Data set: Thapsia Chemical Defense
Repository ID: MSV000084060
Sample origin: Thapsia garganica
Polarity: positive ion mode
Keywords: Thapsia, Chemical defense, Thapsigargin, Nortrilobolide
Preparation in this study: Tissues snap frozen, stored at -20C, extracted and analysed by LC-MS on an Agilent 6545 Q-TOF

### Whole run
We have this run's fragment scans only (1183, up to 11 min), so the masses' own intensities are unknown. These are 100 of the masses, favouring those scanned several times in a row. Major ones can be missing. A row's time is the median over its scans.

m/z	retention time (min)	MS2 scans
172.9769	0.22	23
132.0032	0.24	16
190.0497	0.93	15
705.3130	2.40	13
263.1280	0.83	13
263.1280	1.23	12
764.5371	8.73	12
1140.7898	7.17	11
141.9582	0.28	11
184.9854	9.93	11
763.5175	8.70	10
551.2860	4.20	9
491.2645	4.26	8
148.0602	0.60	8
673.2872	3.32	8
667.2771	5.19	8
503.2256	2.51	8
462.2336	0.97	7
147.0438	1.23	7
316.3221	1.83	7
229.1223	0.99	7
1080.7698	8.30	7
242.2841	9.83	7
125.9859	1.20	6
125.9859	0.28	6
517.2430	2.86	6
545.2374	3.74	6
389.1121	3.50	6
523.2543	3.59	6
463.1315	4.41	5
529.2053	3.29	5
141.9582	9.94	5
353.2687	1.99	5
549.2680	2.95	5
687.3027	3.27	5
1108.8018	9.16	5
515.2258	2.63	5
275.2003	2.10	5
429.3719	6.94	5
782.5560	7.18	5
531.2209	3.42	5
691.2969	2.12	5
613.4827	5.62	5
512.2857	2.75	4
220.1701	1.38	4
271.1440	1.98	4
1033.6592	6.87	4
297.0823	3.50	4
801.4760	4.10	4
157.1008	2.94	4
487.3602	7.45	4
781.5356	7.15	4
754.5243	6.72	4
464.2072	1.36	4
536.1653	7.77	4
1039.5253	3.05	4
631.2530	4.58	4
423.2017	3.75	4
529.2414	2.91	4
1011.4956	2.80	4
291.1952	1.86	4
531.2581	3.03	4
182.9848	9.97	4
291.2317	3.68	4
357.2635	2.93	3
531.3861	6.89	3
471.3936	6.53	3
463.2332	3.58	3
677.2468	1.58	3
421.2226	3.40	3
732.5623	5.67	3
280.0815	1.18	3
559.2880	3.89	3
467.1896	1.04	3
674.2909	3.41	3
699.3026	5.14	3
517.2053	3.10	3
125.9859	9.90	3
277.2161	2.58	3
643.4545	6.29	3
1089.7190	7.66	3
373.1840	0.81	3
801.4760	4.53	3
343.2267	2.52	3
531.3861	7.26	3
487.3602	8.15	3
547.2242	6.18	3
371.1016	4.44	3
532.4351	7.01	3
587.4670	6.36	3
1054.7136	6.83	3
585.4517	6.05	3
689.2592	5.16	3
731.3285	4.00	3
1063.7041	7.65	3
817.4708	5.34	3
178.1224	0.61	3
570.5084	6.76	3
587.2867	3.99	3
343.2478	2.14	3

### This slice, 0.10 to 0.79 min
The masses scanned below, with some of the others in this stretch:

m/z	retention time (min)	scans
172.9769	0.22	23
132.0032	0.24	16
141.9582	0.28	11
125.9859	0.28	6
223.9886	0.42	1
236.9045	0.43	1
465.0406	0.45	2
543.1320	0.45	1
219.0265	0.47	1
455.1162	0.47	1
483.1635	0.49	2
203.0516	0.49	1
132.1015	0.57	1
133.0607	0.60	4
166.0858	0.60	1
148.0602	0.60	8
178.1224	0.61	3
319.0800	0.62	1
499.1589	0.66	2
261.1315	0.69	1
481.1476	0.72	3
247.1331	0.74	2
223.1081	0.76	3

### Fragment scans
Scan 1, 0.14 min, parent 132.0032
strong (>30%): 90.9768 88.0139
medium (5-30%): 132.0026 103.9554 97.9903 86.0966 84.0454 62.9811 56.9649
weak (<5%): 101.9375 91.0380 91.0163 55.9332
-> Likely salt cluster ion: C3H4NO2Na2+. This scan alone may not settle the call.

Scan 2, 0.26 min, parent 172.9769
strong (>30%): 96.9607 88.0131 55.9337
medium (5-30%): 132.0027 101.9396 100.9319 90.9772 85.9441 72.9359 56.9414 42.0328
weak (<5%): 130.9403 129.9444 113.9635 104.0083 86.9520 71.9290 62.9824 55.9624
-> Reads as inorganic or metal-containing ion.

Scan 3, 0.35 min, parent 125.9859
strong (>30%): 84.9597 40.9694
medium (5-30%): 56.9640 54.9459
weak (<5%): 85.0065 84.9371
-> Reads as inorganic or metal-containing ion.

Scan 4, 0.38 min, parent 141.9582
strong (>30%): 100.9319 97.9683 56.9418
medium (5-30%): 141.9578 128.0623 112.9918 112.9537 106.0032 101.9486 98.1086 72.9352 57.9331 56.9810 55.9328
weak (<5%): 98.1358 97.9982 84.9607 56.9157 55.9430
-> Reads as inorganic or metal-containing ion.

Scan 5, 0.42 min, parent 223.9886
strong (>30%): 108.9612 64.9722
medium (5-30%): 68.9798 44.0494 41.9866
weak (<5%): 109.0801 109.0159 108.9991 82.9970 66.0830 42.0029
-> Reads as inorganic or metal-containing ion.

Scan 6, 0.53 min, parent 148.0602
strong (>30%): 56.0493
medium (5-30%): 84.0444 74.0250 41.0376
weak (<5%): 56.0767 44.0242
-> C5H9NO4, seen as [M+H]+; assigned to glutamic acid, NC(CCC(=O)O)C(=O)O. Class: Carboxylic acids and derivatives.
Possible structures for C5H9NO4 [M+H]+ (probability): 91% glutamic acid, NC(CCC(=O)O)C(=O)O; 9% other
Assigned peaks: 84.0444: C4H6NO+ (CH2O2 + H2O lost); 56.0493: C3H6N+ (C2H4O4 lost); 41.0376: C3H5+

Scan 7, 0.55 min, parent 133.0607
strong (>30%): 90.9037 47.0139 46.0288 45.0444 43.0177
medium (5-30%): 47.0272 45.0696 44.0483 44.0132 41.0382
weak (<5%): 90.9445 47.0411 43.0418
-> Likely formula C4H8N2O3 ([M+H]+, ion C4H9N2O3+). Class: Carboxylic acids and derivatives.
Possible structures for C4H8N2O3 [M+H]+ (probability): 19% 2-acetamido-2-aminoacetic acid, CC(=O)NC(N)C(=O)O; 81% other
Assigned peaks: 46.0288: CH4NO+ (C3H5NO2 lost); 45.0696: C3H9+ (CN2O3 lost); 44.0483: C2H6N+ (C2H3NO3 lost); 44.0132: CH2NO+ (C3H7NO2 lost); 43.0177: C2H3O+ (C2H6N2O2 lost); 41.0382: C3H5+ (CH4N2O3 lost)

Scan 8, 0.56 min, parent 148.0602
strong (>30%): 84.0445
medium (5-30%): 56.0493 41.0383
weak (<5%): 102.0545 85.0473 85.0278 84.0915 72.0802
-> Neutral formula C5H9NO4 ([M+H]+); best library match glutamic acid, SMILES C(N)(CCC(=O)O)C(=O)O. (Organic acids and derivatives > Carboxylic acids and derivatives).
Assigned peaks: 102.0545: C4H8NO2+ (CH2O2 lost); 85.0278: C4H5O2+ (CH5NO2 lost); 84.0445: C4H6NO+ (CH2O2 + H2O lost); 56.0493: C3H6N+ (C2H4O4 lost); 41.0383: C3H5+

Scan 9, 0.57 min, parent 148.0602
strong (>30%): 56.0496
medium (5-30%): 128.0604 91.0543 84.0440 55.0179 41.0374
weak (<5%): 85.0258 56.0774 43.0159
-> C5H9NO4, seen as [M+H]+; assigned to glutamic acid, NC(CCC(=O)O)C(=O)O. Class: Carboxylic acids and derivatives.
Possible structures for C5H9NO4 [M+H]+ (probability): 90% glutamic acid, NC(CCC(=O)O)C(=O)O; 10% other
Assigned peaks: 84.0440: C4H6NO+ (CH2O2 + H2O lost); 56.0496: C3H6N+ (C2H4O4 lost); 55.0179: C3H3O+ (C2H7NO3 lost); 41.0374: C3H5+

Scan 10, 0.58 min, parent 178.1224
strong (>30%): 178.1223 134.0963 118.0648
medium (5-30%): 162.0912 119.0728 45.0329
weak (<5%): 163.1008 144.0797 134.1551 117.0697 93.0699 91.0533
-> Likely formula C11H15NO ([M+H]+, ion C11H16NO+).
Assigned peaks: 178.1223: precursor; 162.0912: C10H12NO+ (CH4 lost); 134.0963: C9H12N+ (C2H4O lost); 119.0728: C8H9N+•; 118.0648: C8H8N+ (C3H8O lost); 45.0329: C2H5O+

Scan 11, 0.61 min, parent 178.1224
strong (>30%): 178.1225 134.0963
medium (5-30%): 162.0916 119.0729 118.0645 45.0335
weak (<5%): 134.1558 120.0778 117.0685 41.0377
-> Likely formula C11H15NO ([M+H]+, ion C11H16NO+).
Assigned peaks: 178.1225: precursor; 162.0916: C10H12NO+ (CH4 lost); 134.0963: C9H12N+ (C2H4O lost); 119.0729: C8H9N+•; 118.0645: C8H8N+ (C3H8O lost); 45.0335: C2H5O+

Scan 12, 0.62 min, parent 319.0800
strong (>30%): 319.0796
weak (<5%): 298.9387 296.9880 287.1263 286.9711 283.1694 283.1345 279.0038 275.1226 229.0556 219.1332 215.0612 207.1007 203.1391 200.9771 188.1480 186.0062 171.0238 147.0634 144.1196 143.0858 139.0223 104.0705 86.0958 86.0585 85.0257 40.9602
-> Low-mass fragments fit 143.0858 C11H11+, 104.0705 C4H10NO2+, 86.0958 C5H12N+. Possible markers: 86.0958 (leucine or isoleucine immonium). Formula: undetermined. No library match.

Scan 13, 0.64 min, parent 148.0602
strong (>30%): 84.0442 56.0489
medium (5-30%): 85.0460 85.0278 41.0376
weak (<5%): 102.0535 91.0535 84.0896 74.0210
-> Neutral formula C5H9NO4 ([M+H]+); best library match glutamic acid, SMILES NC(CCC(=O)O)C(=O)O. Class: Organic acids and derivatives > Carboxylic acids and derivatives.
Assigned peaks: 102.0535: C4H8NO2+ (CH2O2 lost); 85.0278: C4H5O2+ (CH5NO2 lost); 84.0442: C4H6NO+ (CH2O2 + H2O lost); 56.0489: C3H6N+ (C2H4O4 lost); 41.0376: C3H5+

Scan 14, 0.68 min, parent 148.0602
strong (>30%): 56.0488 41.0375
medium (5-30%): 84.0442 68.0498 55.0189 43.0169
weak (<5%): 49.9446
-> Composition C5H10NO4+; not identified further. Class: Carboxylic acids and derivatives.
Assigned peaks: 84.0442: C4H6NO+ (CH2O2 + H2O lost); 68.0498: C4H6N+ (CH4O4 lost); 56.0488: C3H6N+ (C2H4O4 lost); 43.0169: C2H3O+; 41.0375: C3H5+

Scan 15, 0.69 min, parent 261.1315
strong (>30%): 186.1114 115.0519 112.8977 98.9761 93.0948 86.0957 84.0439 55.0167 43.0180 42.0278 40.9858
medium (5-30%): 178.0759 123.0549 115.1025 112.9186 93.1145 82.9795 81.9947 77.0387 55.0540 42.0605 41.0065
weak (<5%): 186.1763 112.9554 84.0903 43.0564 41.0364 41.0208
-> Low-mass fragments fit 86.0957 C5H12N+, 84.0439 C4H6NO+, 77.0387 C6H5+, 55.0540 C4H7+, 55.0167 C3H3O+, 43.0180 C2H3O+. Possible markers: 86.0957 (leucine or isoleucine immonium), 84.0439 (glutamate or glutamine fragment). Formula: undetermined. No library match.

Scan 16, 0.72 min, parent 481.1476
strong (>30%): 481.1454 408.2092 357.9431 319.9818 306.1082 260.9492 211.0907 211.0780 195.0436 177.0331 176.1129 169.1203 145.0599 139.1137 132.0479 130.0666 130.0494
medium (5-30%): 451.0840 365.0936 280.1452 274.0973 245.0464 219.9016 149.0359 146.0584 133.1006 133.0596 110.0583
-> Low-mass fragments fit 145.0599 C5H9N2O3+, 133.1006 C10H13+, 130.0494 C5H8NO3+. Formula: undetermined. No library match.

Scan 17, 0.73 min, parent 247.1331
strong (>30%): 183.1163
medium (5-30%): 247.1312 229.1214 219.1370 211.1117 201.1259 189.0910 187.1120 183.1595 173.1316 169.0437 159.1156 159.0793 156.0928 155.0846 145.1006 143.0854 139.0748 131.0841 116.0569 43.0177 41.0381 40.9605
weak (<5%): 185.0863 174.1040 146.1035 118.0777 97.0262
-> Composition C15H19O3+; not identified further.
Assigned peaks: 247.1312: precursor; 229.1214: C15H17O2+ (H2O lost); 219.1370: C14H19O2+ (CO lost); 211.1117: C15H15O+ (2 H2O lost); 201.1259: C14H17O+ (CH2O2 lost); 189.0910: C12H13O2+ (C3H6O lost); 187.1120: C13H15O+ (C2H4O2 lost); 183.1163: C14H15+ (CH2O2 + H2O lost); 173.1316: C13H17+ (C2H2O3 lost); 159.1156: C12H15+ (C3H4O3 lost); 159.0793: C11H11O+ (C4H8O2 lost); 156.0928: C12H12+•; 155.0846: C12H11+ (C3H8O3 lost); 145.1006: C11H13+; 143.0854: C11H11+; 139.0748: C8H11O2+; 131.0841: C10H11+; 43.0177: C2H3O+; 41.0381: C3H5+

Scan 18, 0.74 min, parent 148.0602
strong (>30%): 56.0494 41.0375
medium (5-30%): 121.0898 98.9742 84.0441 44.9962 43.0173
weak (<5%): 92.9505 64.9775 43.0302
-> Composition C5H10NO4+; not identified further. Class: Carboxylic acids and derivatives.
Assigned peaks: 84.0441: C4H6NO+ (CH2O2 + H2O lost); 56.0494: C3H6N+ (C2H4O4 lost); 44.9962: CHO2+; 43.0173: C2H3O+; 41.0375: C3H5+

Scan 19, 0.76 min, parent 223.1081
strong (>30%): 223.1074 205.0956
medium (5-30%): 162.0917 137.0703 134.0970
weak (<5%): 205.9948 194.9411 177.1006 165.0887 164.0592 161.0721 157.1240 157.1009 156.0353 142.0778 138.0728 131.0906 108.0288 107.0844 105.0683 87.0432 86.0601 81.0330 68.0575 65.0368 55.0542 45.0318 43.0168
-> Likely formula C11H14N2O3 ([M+H]+, ion C11H15N2O3+).
Assigned peaks: 223.1074: precursor; 205.0956: C11H13N2O2+ (H2O lost); 177.1006: C10H13N2O+ (CH2O2 lost); 162.0917: C10H12NO+ (CH3NO2 lost); 137.0703: C7H9N2O+ (C4H6O2 lost); 134.0970: C9H12N+ (C2H3NO3 lost); 107.0844: C8H11+; 87.0432: C4H7O2+; 86.0601: C4H8NO+; 81.0330: C5H5O+; 43.0168: C2H3O+

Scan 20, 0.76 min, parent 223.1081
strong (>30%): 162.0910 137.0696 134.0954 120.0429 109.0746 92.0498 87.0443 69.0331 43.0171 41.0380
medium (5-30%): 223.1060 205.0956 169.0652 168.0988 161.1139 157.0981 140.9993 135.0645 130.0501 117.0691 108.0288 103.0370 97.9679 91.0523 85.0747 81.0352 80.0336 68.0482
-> Likely formula C11H14N2O3 ([M+H]+, ion C11H15N2O3+).
Possible structures for C11H14N2O3 [M+H]+ (probability): 6% CC(=N)C=C(C=CNC(=O)C1CC1)C(=O)O; 5% 4-(4-hydroxybutanoylamino)benzamide, NC(=O)c1ccc(NC(=O)CCCO)cc1; 89% other
Assigned peaks: 223.1060: precursor; 205.0956: C11H13N2O2+ (H2O lost); 162.0910: C10H12NO+ (CH3NO2 lost); 137.0696: C7H9N2O+ (C4H6O2 lost); 134.0954: C9H12N+ (C2H3NO3 lost); 130.0501: C5H8NO3+ (C6H7N lost); 120.0429: C7H6NO+; 117.0691: C9H9+; 109.0746: C6H9N2+; 92.0498: C6H6N+; 87.0443: C4H7O2+; 85.0747: C4H9N2+; 80.0336: CH6NO3+; 69.0331: C4H5O+; 68.0482: C4H6N+; 43.0171: C2H3O+; 41.0380: C3H5+

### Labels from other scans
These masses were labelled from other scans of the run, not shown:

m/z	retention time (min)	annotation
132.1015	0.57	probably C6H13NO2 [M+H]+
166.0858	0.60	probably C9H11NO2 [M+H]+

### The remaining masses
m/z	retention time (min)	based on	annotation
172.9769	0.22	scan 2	probably an inorganic or metal-containing ion
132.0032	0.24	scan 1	probably a salt cluster ion
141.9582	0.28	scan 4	probably an inorganic or metal-containing ion
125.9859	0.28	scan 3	probably an inorganic or metal-containing ion
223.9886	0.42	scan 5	probably an inorganic or metal-containing ion
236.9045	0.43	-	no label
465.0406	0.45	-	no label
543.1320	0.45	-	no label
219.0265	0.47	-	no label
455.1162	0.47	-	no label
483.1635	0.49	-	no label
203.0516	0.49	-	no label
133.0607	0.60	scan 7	probably C4H8N2O3 [M+H]+
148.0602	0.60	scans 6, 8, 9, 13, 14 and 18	glutamic acid, C5H9NO4 [M+H]+
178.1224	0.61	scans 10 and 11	probably C11H15NO [M+H]+
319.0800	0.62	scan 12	no label
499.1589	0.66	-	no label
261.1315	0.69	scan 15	no label
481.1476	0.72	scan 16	no label
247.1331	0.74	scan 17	C15H19O3+
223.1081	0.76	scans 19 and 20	probably C11H14N2O3 [M+H]+